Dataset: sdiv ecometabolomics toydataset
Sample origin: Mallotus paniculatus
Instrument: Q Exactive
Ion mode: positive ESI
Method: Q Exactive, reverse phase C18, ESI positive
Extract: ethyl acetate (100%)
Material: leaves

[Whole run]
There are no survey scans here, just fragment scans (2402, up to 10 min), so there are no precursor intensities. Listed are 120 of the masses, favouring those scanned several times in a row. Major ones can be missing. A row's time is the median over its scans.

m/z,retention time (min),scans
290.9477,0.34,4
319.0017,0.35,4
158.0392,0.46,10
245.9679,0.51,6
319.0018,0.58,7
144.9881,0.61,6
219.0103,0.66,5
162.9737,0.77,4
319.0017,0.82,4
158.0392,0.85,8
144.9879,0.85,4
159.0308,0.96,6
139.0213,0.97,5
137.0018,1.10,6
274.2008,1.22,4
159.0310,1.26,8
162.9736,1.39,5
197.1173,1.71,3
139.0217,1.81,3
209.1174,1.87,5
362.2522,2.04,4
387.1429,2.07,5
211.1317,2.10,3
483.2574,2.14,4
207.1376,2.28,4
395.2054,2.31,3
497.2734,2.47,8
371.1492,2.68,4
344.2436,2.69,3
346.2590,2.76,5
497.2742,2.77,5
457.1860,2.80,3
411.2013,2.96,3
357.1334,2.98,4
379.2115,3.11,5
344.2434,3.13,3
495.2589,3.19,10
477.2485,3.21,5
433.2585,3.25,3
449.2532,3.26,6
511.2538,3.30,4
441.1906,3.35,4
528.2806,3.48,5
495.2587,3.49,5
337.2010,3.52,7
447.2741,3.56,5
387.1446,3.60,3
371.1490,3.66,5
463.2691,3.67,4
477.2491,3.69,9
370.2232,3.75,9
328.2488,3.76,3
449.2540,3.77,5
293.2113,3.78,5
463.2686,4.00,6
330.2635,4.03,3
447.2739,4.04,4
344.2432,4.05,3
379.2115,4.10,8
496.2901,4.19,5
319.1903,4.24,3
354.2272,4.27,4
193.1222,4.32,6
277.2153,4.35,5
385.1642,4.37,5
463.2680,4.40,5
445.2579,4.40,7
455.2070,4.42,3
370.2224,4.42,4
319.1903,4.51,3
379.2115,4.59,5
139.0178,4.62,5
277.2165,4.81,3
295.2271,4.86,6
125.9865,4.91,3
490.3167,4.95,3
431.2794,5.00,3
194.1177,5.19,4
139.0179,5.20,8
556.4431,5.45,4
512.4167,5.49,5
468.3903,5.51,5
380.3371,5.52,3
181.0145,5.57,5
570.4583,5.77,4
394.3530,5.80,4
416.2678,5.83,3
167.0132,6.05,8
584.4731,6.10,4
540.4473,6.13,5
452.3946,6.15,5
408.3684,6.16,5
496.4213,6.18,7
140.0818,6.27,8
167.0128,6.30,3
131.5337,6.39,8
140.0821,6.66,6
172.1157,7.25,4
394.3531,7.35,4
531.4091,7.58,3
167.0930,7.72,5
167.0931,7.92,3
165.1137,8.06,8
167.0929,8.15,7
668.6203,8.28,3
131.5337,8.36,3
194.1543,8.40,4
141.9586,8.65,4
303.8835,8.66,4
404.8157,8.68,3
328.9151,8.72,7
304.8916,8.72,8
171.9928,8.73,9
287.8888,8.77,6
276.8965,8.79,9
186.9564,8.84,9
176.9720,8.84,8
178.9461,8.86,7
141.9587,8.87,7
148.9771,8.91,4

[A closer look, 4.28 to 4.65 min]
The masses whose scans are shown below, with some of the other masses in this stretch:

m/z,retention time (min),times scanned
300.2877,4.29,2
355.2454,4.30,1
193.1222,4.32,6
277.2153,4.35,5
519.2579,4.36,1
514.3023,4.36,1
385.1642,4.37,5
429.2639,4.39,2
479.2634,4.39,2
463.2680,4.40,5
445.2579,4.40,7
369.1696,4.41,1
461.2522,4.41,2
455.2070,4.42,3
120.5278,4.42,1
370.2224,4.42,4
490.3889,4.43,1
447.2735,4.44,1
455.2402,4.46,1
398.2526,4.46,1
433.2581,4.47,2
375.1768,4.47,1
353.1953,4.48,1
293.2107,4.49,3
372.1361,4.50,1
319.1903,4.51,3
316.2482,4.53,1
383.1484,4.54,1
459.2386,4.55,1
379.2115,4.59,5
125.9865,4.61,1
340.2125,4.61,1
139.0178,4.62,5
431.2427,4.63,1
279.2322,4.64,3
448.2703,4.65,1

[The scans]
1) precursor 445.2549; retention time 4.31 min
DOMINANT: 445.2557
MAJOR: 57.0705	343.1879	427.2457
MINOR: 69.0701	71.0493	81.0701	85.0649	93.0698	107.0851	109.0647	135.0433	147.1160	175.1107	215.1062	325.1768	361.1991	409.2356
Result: Losses from the precursor: H2O to 427.2457, 2 H2O to 409.2356. Low-mass fragments fit 107.0851 C8H11+, 93.0698 C7H9+, 81.0701 C6H9+, 69.0701 C5H9+, 57.0705 C4H9+. Tentative formulas, best first: C24H38NaO6+, score 0.12. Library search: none.

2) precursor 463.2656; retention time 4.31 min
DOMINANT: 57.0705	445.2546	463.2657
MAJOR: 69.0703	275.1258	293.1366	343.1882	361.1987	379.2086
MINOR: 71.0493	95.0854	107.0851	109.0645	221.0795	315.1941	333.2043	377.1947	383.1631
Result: Losses from the precursor: H2O to 445.2546. Tentative formulas, best first: C21H39N2O9+, score 0.66; C24H40NaO7+, score 0.11; C22H43N2O4S2+, score 0.09. If right, neutral C21H38N2O9, [M+H]+. If C21H39N2O9+: fragment formulas: 445.2546 C21H37N2O8+, 379.2086 C16H31N2O8+, 361.1987 C16H29N2O7+, 343.1882 C16H27N2O6+, 333.2043 C15H29N2O6+, 315.1941 C15H27N2O5+, 293.1366 C11H21N2O7+, 275.1258 C11H19N2O6+, 109.0645 C7H9O+, 107.0851 C8H11+, 95.0854 C7H11+, 71.0493 C4H7O+, 69.0703 C5H9+, 57.0705 C4H9+. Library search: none.

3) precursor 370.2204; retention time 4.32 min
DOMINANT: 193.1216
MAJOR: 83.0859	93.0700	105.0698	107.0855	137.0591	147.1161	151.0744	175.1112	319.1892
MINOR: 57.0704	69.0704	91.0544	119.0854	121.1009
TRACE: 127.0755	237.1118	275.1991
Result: Likely formula C19H28O6 ([M+NH4]+, ion C19H32NO6+).

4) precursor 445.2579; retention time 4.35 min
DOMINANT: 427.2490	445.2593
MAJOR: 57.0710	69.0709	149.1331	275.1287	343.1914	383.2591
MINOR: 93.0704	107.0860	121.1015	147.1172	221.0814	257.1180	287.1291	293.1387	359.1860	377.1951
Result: Best ion formula, uncertain: C26H37O6+.
Peak formulas, by exact mass:
  m/z 445.2593 C26H37O6+ precursor
  m/z 427.2490 C26H35O5+ (H2O lost)
  m/z 383.2591 C25H35O3+ (CH2O3 lost)
  m/z 377.1951 C21H29O6+ (C5H8 lost)
  m/z 359.1860 C21H27O5+ (C5H10O lost)
  m/z 343.1914 C21H27O4+
  m/z 293.1387 C16H21O5+
  m/z 287.1291 C17H19O4+
  m/z 275.1287 C16H19O4+
  m/z 257.1180 C16H17O3+
  m/z 221.0814 C12H13O4+
  m/z 149.1331 C11H17+
  m/z 147.1172 C11H15+
  m/z 121.1015 C9H13+
  m/z 107.0860 C8H11+
  m/z 93.0704 C7H9+
  m/z 69.0709 C5H9+
  m/z 57.0710 C4H9+

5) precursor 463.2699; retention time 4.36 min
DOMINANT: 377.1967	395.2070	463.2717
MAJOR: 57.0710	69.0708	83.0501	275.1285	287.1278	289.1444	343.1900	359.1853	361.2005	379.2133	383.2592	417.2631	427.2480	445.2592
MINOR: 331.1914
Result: Likely formula C26H38O7 ([M+H]+, ion C26H39O7+).
Peak formulas, by exact mass:
  m/z 463.2717 C26H39O7+ precursor
  m/z 445.2592 C26H37O6+ (H2O lost)
  m/z 427.2480 C26H35O5+ (2 H2O lost)
  m/z 417.2631 C25H37O5+ (CH2O2 lost)
  m/z 395.2070 C21H31O7+ (C5H8 lost)
  m/z 383.2592 C25H35O3+ (CH4O4 lost)
  m/z 379.2133 C21H31O6+ (C5H8O lost)
  m/z 377.1967 C21H29O6+ (C5H10O lost)
  m/z 361.2005 C21H29O5+
  m/z 359.1853 C21H27O5+
  m/z 343.1900 C21H27O4+
  m/z 331.1914 C20H27O4+
  m/z 289.1444 C17H21O4+
  m/z 287.1278 C17H19O4+
  m/z 275.1285 C16H19O4+
  m/z 83.0501 C5H7O+
  m/z 69.0708 C5H9+
  m/z 57.0710 C4H9+

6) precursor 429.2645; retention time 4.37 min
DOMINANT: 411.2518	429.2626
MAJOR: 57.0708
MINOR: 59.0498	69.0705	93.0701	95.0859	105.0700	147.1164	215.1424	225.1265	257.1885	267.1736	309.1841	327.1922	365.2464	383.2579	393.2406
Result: Best ion formula, uncertain: C26H37O5+.
Peak formulas, by exact mass:
  m/z 429.2626 C26H37O5+ precursor
  m/z 411.2518 C26H35O4+ (H2O lost)
  m/z 383.2579 C25H35O3+ (CH2O2 lost)
  m/z 365.2464 C25H33O2+ (CH2O2 + H2O lost)
  m/z 309.1841 C21H25O2+
  m/z 267.1736 C19H23O+
  m/z 215.1424 C15H19O+
  m/z 147.1164 C11H15+
  m/z 105.0700 C8H9+
  m/z 95.0859 C7H11+
  m/z 93.0701 C7H9+
  m/z 69.0705 C5H9+
  m/z 59.0498 C3H7O+
  m/z 57.0708 C4H9+

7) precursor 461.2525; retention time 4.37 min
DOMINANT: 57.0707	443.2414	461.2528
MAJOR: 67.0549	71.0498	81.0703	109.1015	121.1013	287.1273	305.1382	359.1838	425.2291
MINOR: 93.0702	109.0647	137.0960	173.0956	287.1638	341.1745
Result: The ion is C26H37O7+. A better scan would help confirm this.
Peak formulas, by exact mass:
  m/z 461.2528 C26H37O7+ precursor
  m/z 443.2414 C26H35O6+ (H2O lost)
  m/z 341.1745 C21H25O4+
  m/z 305.1382 C17H21O5+
  m/z 287.1638 C18H23O3+
  m/z 287.1273 C17H19O4+
  m/z 173.0956 C12H13O+
  m/z 137.0960 C9H13O+
  m/z 121.1013 C9H13+
  m/z 109.1015 C8H13+
  m/z 109.0647 C7H9O+
  m/z 93.0702 C7H9+
  m/z 81.0703 C6H9+
  m/z 71.0498 C4H7O+
  m/z 67.0549 C5H7+
  m/z 57.0707 C4H9+

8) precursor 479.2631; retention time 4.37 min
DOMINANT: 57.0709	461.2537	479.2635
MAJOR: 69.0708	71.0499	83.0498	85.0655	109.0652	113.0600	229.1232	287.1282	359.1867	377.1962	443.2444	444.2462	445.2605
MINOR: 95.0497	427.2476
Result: The ion is C26H39O8+.
Peak formulas, by exact mass:
  m/z 479.2635 C26H39O8+ precursor
  m/z 461.2537 C26H37O7+ (H2O lost)
  m/z 443.2444 C26H35O6+ (2 H2O lost)
  m/z 377.1962 C21H29O6+
  m/z 359.1867 C21H27O5+
  m/z 287.1282 C17H19O4+
  m/z 229.1232 C15H17O2+
  m/z 113.0600 C6H9O2+
  m/z 109.0652 C7H9O+
  m/z 95.0497 C6H7O+
  m/z 85.0655 C5H9O+
  m/z 83.0498 C5H7O+
  m/z 71.0499 C4H7O+
  m/z 69.0708 C5H9+
  m/z 57.0709 C4H9+

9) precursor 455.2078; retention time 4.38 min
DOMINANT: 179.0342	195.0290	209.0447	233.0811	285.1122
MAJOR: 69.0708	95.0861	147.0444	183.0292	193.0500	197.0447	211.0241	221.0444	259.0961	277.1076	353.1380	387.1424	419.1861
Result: Best ion formula, uncertain: C26H31O7+. A better scan would help confirm this.
Peak formulas, by exact mass:
  m/z 419.1861 C26H27O5+ (2 H2O lost)
  m/z 353.1380 C21H21O5+
  m/z 285.1122 C17H17O4+
  m/z 277.1076 C15H17O5+
  m/z 259.0961 C15H15O4+
  m/z 233.0811 C13H13O4+
  m/z 221.0444 C11H9O5+
  m/z 211.0241 C9H7O6+
  m/z 209.0447 C10H9O5+
  m/z 197.0447 C9H9O5+
  m/z 195.0290 C9H7O5+
  m/z 193.0500 C10H9O4+
  m/z 183.0292 C8H7O5+
  m/z 179.0342 C9H7O4+
  m/z 147.0444 C9H7O2+
  m/z 95.0861 C7H11+
  m/z 69.0708 C5H9+

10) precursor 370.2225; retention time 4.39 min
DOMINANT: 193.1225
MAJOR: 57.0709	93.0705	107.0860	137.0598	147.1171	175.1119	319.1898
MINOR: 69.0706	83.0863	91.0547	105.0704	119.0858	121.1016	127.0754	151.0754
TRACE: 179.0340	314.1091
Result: Likely formula C19H28O6 ([M+NH4]+, ion C19H32NO6+).
Peak formulas, by exact mass:
  m/z 193.1225 C12H17O2+
  m/z 175.1119 C12H15O+
  m/z 151.0754 C9H11O2+
  m/z 147.1171 C11H15+
  m/z 137.0598 C8H9O2+
  m/z 127.0754 C7H11O2+
  m/z 121.1016 C9H13+
  m/z 119.0858 C9H11+
  m/z 107.0860 C8H11+
  m/z 105.0704 C8H9+
  m/z 93.0705 C7H9+
  m/z 91.0547 C7H7+
  m/z 83.0863 C6H11+
  m/z 69.0706 C5H9+
  m/z 57.0709 C4H9+

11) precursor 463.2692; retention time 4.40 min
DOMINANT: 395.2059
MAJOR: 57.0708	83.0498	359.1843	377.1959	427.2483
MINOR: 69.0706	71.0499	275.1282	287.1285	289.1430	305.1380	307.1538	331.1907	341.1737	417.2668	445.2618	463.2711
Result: Likely formula C26H38O7 ([M+H]+, ion C26H39O7+).
Peak formulas, by exact mass:
  m/z 463.2711 C26H39O7+ precursor
  m/z 445.2618 C26H37O6+ (H2O lost)
  m/z 427.2483 C26H35O5+ (2 H2O lost)
  m/z 417.2668 C25H37O5+ (CH2O2 lost)
  m/z 395.2059 C21H31O7+ (C5H8 lost)
  m/z 377.1959 C21H29O6+ (C5H10O lost)
  m/z 359.1843 C21H27O5+
  m/z 331.1907 C20H27O4+
  m/z 307.1538 C17H23O5+
  m/z 305.1380 C17H21O5+
  m/z 289.1430 C17H21O4+
  m/z 287.1285 C17H19O4+
  m/z 275.1282 C16H19O4+
  m/z 83.0498 C5H7O+
  m/z 71.0499 C4H7O+
  m/z 69.0706 C5H9+
  m/z 57.0708 C4H9+

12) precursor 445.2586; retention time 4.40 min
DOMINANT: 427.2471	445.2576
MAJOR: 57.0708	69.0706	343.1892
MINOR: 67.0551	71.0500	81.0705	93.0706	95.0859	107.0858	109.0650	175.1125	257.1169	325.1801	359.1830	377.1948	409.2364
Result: Appears at about the same time as scan 5, and the two masses fit one molecule, C26H38O7, as [M+H]+ there and [M+H-H2O]+ here. The ion is then C26H37O6+.
Peak formulas, by exact mass:
  m/z 445.2576 C26H37O6+ precursor
  m/z 427.2471 C26H35O5+ (H2O lost)
  m/z 409.2364 C26H33O4+ (2 H2O lost)
  m/z 377.1948 C21H29O6+ (C5H8 lost)
  m/z 343.1892 C21H27O4+
  m/z 325.1801 C21H25O3+
  m/z 257.1169 C16H17O3+
  m/z 175.1125 C12H15O+
  m/z 109.0650 C7H9O+
  m/z 107.0858 C8H11+
  m/z 95.0859 C7H11+
  m/z 93.0706 C7H9+
  m/z 81.0705 C6H9+
  m/z 71.0500 C4H7O+
  m/z 69.0706 C5H9+
  m/z 67.0551 C5H7+
  m/z 57.0708 C4H9+

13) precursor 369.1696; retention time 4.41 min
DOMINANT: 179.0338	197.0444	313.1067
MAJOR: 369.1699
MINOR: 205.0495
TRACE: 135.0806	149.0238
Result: The ion is C22H25O5+. Likely class: Flavonoids.
Peak formulas, by exact mass:
  m/z 369.1699 C22H25O5+ precursor
  m/z 313.1067 C18H17O5+ (C4H8 lost)
  m/z 205.0495 C11H9O4+
  m/z 197.0444 C9H9O5+
  m/z 179.0338 C9H7O4+

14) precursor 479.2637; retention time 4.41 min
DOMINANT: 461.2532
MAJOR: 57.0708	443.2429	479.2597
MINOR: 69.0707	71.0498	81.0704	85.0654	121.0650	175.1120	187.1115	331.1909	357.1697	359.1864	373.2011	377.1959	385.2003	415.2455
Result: The ion is C26H39O8+.
Peak formulas, by exact mass:
  m/z 479.2597 C26H39O8+ precursor
  m/z 461.2532 C26H37O7+ (H2O lost)
  m/z 443.2429 C26H35O6+ (2 H2O lost)
  m/z 385.2003 C23H29O5+
  m/z 377.1959 C21H29O6+
  m/z 373.2011 C22H29O5+
  m/z 359.1864 C21H27O5+
  m/z 331.1909 C20H27O4+
  m/z 187.1115 C13H15O+
  m/z 175.1120 C12H15O+
  m/z 121.0650 C8H9O+
  m/z 85.0654 C5H9O+
  m/z 81.0704 C6H9+
  m/z 71.0498 C4H7O+
  m/z 69.0707 C5H9+
  m/z 57.0708 C4H9+

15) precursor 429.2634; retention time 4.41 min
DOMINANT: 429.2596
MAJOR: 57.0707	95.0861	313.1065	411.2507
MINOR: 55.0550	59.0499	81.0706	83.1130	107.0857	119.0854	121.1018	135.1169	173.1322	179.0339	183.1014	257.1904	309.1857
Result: Low-mass fragments fit 173.1322 C13H17+, 135.1169 C10H15+, 121.1018 C9H13+, 119.0854 C9H11+, 107.0857 C8H11+, 95.0861 C7H11+, 81.0706 C6H9+, 59.0499 C3H7O+, 57.0707 C4H9+, 55.0550 C4H7+. No formula scored well. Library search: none.

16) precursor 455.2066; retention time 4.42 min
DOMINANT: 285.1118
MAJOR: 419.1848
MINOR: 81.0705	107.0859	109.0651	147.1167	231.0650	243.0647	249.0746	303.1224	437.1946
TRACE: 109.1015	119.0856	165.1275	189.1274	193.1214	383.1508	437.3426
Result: Best ion formula, uncertain: C26H31O7+.
Peak formulas, by exact mass:
  m/z 437.1946 C26H29O6+ (H2O lost)
  m/z 419.1848 C26H27O5+ (2 H2O lost)
  m/z 303.1224 C17H19O5+
  m/z 285.1118 C17H17O4+
  m/z 243.0647 C14H11O4+
  m/z 231.0650 C13H11O4+
  m/z 147.1167 C11H15+
  m/z 109.0651 C7H9O+
  m/z 107.0859 C8H11+
  m/z 81.0705 C6H9+

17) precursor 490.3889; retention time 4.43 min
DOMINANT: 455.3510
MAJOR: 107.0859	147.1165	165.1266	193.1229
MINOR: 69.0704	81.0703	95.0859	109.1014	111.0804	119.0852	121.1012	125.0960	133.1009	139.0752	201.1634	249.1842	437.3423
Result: Likely formula C30H48O4 ([M+NH4]+, ion C30H52NO4+).
Peak formulas, by exact mass:
  m/z 455.3510 C30H47O3+ (H2O + NH3 lost)
  m/z 437.3423 C30H45O2+ (2 H2O + NH3 lost)
  m/z 249.1842 C16H25O2+
  m/z 201.1634 C15H21+
  m/z 193.1229 C12H17O2+
  m/z 147.1165 C11H15+
  m/z 139.0752 C8H11O2+
  m/z 133.1009 C10H13+
  m/z 125.0960 C8H13O+
  m/z 121.1012 C9H13+
  m/z 119.0852 C9H11+
  m/z 111.0804 C7H11O+
  m/z 109.1014 C8H13+
  m/z 107.0859 C8H11+
  m/z 95.0859 C7H11+
  m/z 81.0703 C6H9+
  m/z 69.0704 C5H9+

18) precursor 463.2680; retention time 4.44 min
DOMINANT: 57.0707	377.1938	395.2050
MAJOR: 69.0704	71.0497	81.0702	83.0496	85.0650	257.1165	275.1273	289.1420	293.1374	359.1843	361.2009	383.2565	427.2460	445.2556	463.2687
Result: Likely formula C26H38O7 ([M+H]+, ion C26H39O7+).
Peak formulas, by exact mass:
  m/z 463.2687 C26H39O7+ precursor
  m/z 361.2009 C21H29O5+
  m/z 359.1843 C21H27O5+
  m/z 293.1374 C16H21O5+
  m/z 275.1273 C16H19O4+
  m/z 257.1165 C16H17O3+
  m/z 85.0650 C5H9O+
  m/z 83.0496 C5H7O+
  m/z 81.0702 C6H9+
  m/z 71.0497 C4H7O+
  m/z 69.0704 C5H9+
  m/z 57.0707 C4H9+

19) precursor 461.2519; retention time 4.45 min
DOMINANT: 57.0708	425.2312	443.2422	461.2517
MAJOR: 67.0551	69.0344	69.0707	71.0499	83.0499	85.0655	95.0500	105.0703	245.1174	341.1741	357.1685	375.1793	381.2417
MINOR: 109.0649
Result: The ion is C26H37O7+.
Peak formulas, by exact mass:
  m/z 461.2517 C26H37O7+ precursor
  m/z 443.2422 C26H35O6+ (H2O lost)
  m/z 425.2312 C26H33O5+ (2 H2O lost)
  m/z 381.2417 C25H33O3+ (CH4O4 lost)
  m/z 375.1793 C21H27O6+ (C5H10O lost)
  m/z 357.1685 C21H25O5+
  m/z 341.1741 C21H25O4+
  m/z 245.1174 C15H17O3+
  m/z 109.0649 C7H9O+
  m/z 105.0703 C8H9+
  m/z 95.0500 C6H7O+
  m/z 85.0655 C5H9O+
  m/z 83.0499 C5H7O+
  m/z 71.0499 C4H7O+
  m/z 69.0707 C5H9+
  m/z 69.0344 C4H5O+
  m/z 67.0551 C5H7+
  m/z 57.0708 C4H9+

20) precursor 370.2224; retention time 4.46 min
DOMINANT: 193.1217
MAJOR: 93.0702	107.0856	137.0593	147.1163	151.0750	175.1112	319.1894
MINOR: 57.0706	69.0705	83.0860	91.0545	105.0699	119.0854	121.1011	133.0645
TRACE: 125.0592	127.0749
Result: Likely formula C19H28O6 ([M+NH4]+, ion C19H32NO6+).
Peak formulas, by exact mass:
  m/z 193.1217 C12H17O2+
  m/z 175.1112 C12H15O+
  m/z 151.0750 C9H11O2+
  m/z 147.1163 C11H15+
  m/z 137.0593 C8H9O2+
  m/z 133.0645 C9H9O+
  m/z 121.1011 C9H13+
  m/z 119.0854 C9H11+
  m/z 107.0856 C8H11+
  m/z 105.0699 C8H9+
  m/z 93.0702 C7H9+
  m/z 91.0545 C7H7+
  m/z 83.0860 C6H11+
  m/z 69.0705 C5H9+
  m/z 57.0706 C4H9+

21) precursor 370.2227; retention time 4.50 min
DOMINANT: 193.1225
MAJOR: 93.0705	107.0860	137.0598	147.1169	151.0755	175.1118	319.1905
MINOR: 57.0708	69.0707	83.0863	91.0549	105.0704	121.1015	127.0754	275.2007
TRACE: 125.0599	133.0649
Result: Likely formula C19H28O6 ([M+NH4]+, ion C19H32NO6+).
Peak formulas, by exact mass:
  m/z 275.2007 C18H27O2+ (CH5NO4 lost)
  m/z 193.1225 C12H17O2+
  m/z 175.1118 C12H15O+
  m/z 151.0755 C9H11O2+
  m/z 147.1169 C11H15+
  m/z 137.0598 C8H9O2+
  m/z 127.0754 C7H11O2+
  m/z 121.1015 C9H13+
  m/z 107.0860 C8H11+
  m/z 105.0704 C8H9+
  m/z 93.0705 C7H9+
  m/z 91.0549 C7H7+
  m/z 83.0863 C6H11+
  m/z 69.0707 C5H9+
  m/z 57.0708 C4H9+

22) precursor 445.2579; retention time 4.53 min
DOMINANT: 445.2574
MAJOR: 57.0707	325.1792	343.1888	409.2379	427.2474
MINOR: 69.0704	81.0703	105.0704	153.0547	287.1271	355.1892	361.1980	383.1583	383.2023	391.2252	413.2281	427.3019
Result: Comes out with scan 5, and the two masses fit one molecule, C26H38O7, as [M+H]+ there and [M+H-H2O]+ here. So this ion is probably C26H37O6+.
Peak formulas, by exact mass:
  m/z 445.2574 C26H37O6+ precursor
  m/z 427.2474 C26H35O5+ (H2O lost)
  m/z 409.2379 C26H33O4+ (2 H2O lost)
  m/z 355.1892 C22H27O4+ (C4H10O2 lost)
  m/z 325.1792 C21H25O3+
  m/z 287.1271 C17H19O4+
  m/z 153.0547 C8H9O3+
  m/z 105.0704 C8H9+
  m/z 81.0703 C6H9+
  m/z 69.0704 C5H9+
  m/z 57.0707 C4H9+

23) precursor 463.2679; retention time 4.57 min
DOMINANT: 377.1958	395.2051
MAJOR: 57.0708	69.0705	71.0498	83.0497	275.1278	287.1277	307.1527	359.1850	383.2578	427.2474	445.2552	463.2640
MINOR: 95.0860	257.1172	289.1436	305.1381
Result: Likely formula C26H38O7 ([M+H]+, ion C26H39O7+).
Peak formulas, by exact mass:
  m/z 427.2474 C26H35O5+ (2 H2O lost)
  m/z 395.2051 C21H31O7+ (C5H8 lost)
  m/z 383.2578 C25H35O3+ (CH4O4 lost)
  m/z 377.1958 C21H29O6+ (C5H10O lost)
  m/z 359.1850 C21H27O5+
  m/z 305.1381 C17H21O5+
  m/z 289.1436 C17H21O4+
  m/z 287.1277 C17H19O4+
  m/z 275.1278 C16H19O4+
  m/z 257.1172 C16H17O3+
  m/z 95.0860 C7H11+
  m/z 83.0497 C5H7O+
  m/z 71.0498 C4H7O+
  m/z 69.0705 C5H9+
  m/z 57.0708 C4H9+

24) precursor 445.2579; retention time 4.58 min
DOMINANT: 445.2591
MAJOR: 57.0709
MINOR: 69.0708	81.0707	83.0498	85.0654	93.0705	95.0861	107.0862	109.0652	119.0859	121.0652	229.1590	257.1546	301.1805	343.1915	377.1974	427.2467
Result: This mass peaks at the same time as that of scan 5, and the two masses fit one molecule, C26H38O7, as [M+H]+ there and [M+H-H2O]+ here. The ion is then C26H37O6+.
Peak formulas, by exact mass:
  m/z 445.2591 C26H37O6+ precursor
  m/z 427.2467 C26H35O5+ (H2O lost)
  m/z 377.1974 C21H29O6+ (C5H8 lost)
  m/z 343.1915 C21H27O4+
  m/z 301.1805 C19H25O3+
  m/z 257.1546 C17H21O2+
  m/z 229.1590 C16H21O+
  m/z 121.0652 C8H9O+
  m/z 119.0859 C9H11+
  m/z 109.0652 C7H9O+
  m/z 107.0862 C8H11+
  m/z 95.0861 C7H11+
  m/z 93.0705 C7H9+
  m/z 85.0654 C5H9O+
  m/z 83.0498 C5H7O+
  m/z 81.0707 C6H9+
  m/z 69.0708 C5H9+
  m/z 57.0709 C4H9+

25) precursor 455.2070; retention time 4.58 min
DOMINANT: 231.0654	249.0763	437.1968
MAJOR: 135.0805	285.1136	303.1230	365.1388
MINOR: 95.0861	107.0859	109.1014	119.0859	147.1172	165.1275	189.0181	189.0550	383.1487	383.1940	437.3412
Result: Best ion formula, uncertain: C26H31O7+.
Peak formulas, by exact mass:
  m/z 437.1968 C26H29O6+ (H2O lost)
  m/z 383.1487 C22H23O6+ (C4H8O lost)
  m/z 365.1388 C22H21O5+ (C4H10O2 lost)
  m/z 303.1230 C17H19O5+
  m/z 285.1136 C17H17O4+
  m/z 249.0763 C13H13O5+
  m/z 231.0654 C13H11O4+
  m/z 189.0550 C11H9O3+
  m/z 165.1275 C11H17O+
  m/z 147.1172 C11H15+
  m/z 135.0805 C9H11O+
  m/z 119.0859 C9H11+
  m/z 109.1014 C8H13+
  m/z 107.0859 C8H11+
  m/z 95.0861 C7H11+

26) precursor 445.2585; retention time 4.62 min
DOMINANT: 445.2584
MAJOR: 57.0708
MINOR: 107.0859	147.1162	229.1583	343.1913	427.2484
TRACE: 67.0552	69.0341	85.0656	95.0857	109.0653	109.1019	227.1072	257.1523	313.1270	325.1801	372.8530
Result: This mass peaks at the same time as that of scan 5, and the two masses fit one molecule, C26H38O7, as [M+H]+ there and [M+H-H2O]+ here. The ion is then C26H37O6+.
Peak formulas, by exact mass:
  m/z 445.2584 C26H37O6+ precursor
  m/z 427.2484 C26H35O5+ (H2O lost)
  m/z 343.1913 C21H27O4+
  m/z 325.1801 C21H25O3+
  m/z 229.1583 C16H21O+
  m/z 227.1072 C15H15O2+
  m/z 109.1019 C8H13+
  m/z 109.0653 C7H9O+
  m/z 107.0859 C8H11+
  m/z 95.0857 C7H11+
  m/z 85.0656 C5H9O+
  m/z 69.0341 C4H5O+
  m/z 67.0552 C5H7+
  m/z 57.0708 C4H9+

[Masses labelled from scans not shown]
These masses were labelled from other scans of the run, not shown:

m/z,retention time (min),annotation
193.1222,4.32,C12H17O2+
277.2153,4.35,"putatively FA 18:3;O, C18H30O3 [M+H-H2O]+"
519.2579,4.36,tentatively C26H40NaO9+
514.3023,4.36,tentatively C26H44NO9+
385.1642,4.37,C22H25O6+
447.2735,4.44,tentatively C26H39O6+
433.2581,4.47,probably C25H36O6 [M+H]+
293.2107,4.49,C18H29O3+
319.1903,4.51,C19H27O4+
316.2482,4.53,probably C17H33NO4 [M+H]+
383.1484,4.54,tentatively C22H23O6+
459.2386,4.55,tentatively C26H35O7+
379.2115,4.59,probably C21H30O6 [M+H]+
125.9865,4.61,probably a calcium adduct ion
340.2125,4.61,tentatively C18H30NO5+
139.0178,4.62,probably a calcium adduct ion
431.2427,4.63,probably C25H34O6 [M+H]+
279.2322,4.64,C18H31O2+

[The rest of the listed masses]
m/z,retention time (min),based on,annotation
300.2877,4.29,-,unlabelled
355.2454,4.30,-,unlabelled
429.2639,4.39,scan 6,tentatively C26H37O5+
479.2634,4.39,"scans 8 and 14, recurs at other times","C26H39O8+ (perhaps background, or a peak's tail)"
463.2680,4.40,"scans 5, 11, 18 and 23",probably C26H38O7 [M+H]+
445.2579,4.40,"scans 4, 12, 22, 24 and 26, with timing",probably [M+H-H2O]+ of the molecule that gives 463.2680 (C26H38O7)
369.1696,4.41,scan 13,C22H25O5+
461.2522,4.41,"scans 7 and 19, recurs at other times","probably C26H37O7+ (perhaps background, or a peak's tail)"
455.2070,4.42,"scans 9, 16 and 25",tentatively C26H31O7+
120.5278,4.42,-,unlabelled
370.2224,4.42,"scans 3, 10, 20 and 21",probably C19H28O6 [M+NH4]+
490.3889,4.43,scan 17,probably C30H48O4 [M+NH4]+
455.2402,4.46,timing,probably [M+Na]+ of the molecule that gives 433.2581 (C25H36O6)
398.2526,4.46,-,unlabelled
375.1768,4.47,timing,probably [M+Na]+ of the molecule that gives 370.2224 (C19H28O6)
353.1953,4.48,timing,probably [M+H]+ of the molecule that gives 370.2224 (C19H28O6)
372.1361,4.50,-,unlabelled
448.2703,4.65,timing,probably [M+NH4]+ of the molecule that gives 431.2427 (C25H34O6)

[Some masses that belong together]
- At 4.40 min, 2 masses probably come from one molecule, C26H38O7: 463.2680 [M+H]+ and 445.2579 [M+H-H2O]+.
- At 4.42 min, 3 masses probably come from one molecule, C19H28O6: 370.2224 [M+NH4]+, 353.1953 [M+H]+ and 375.1768 [M+Na]+.
- At 4.47 min, 2 masses probably come from one molecule, C25H36O6: 433.2581 [M+H]+ and 455.2402 [M+Na]+.
- At 4.63 min, 2 masses probably come from one molecule, C25H34O6: 431.2427 [M+H]+ and 448.2703 [M+NH4]+.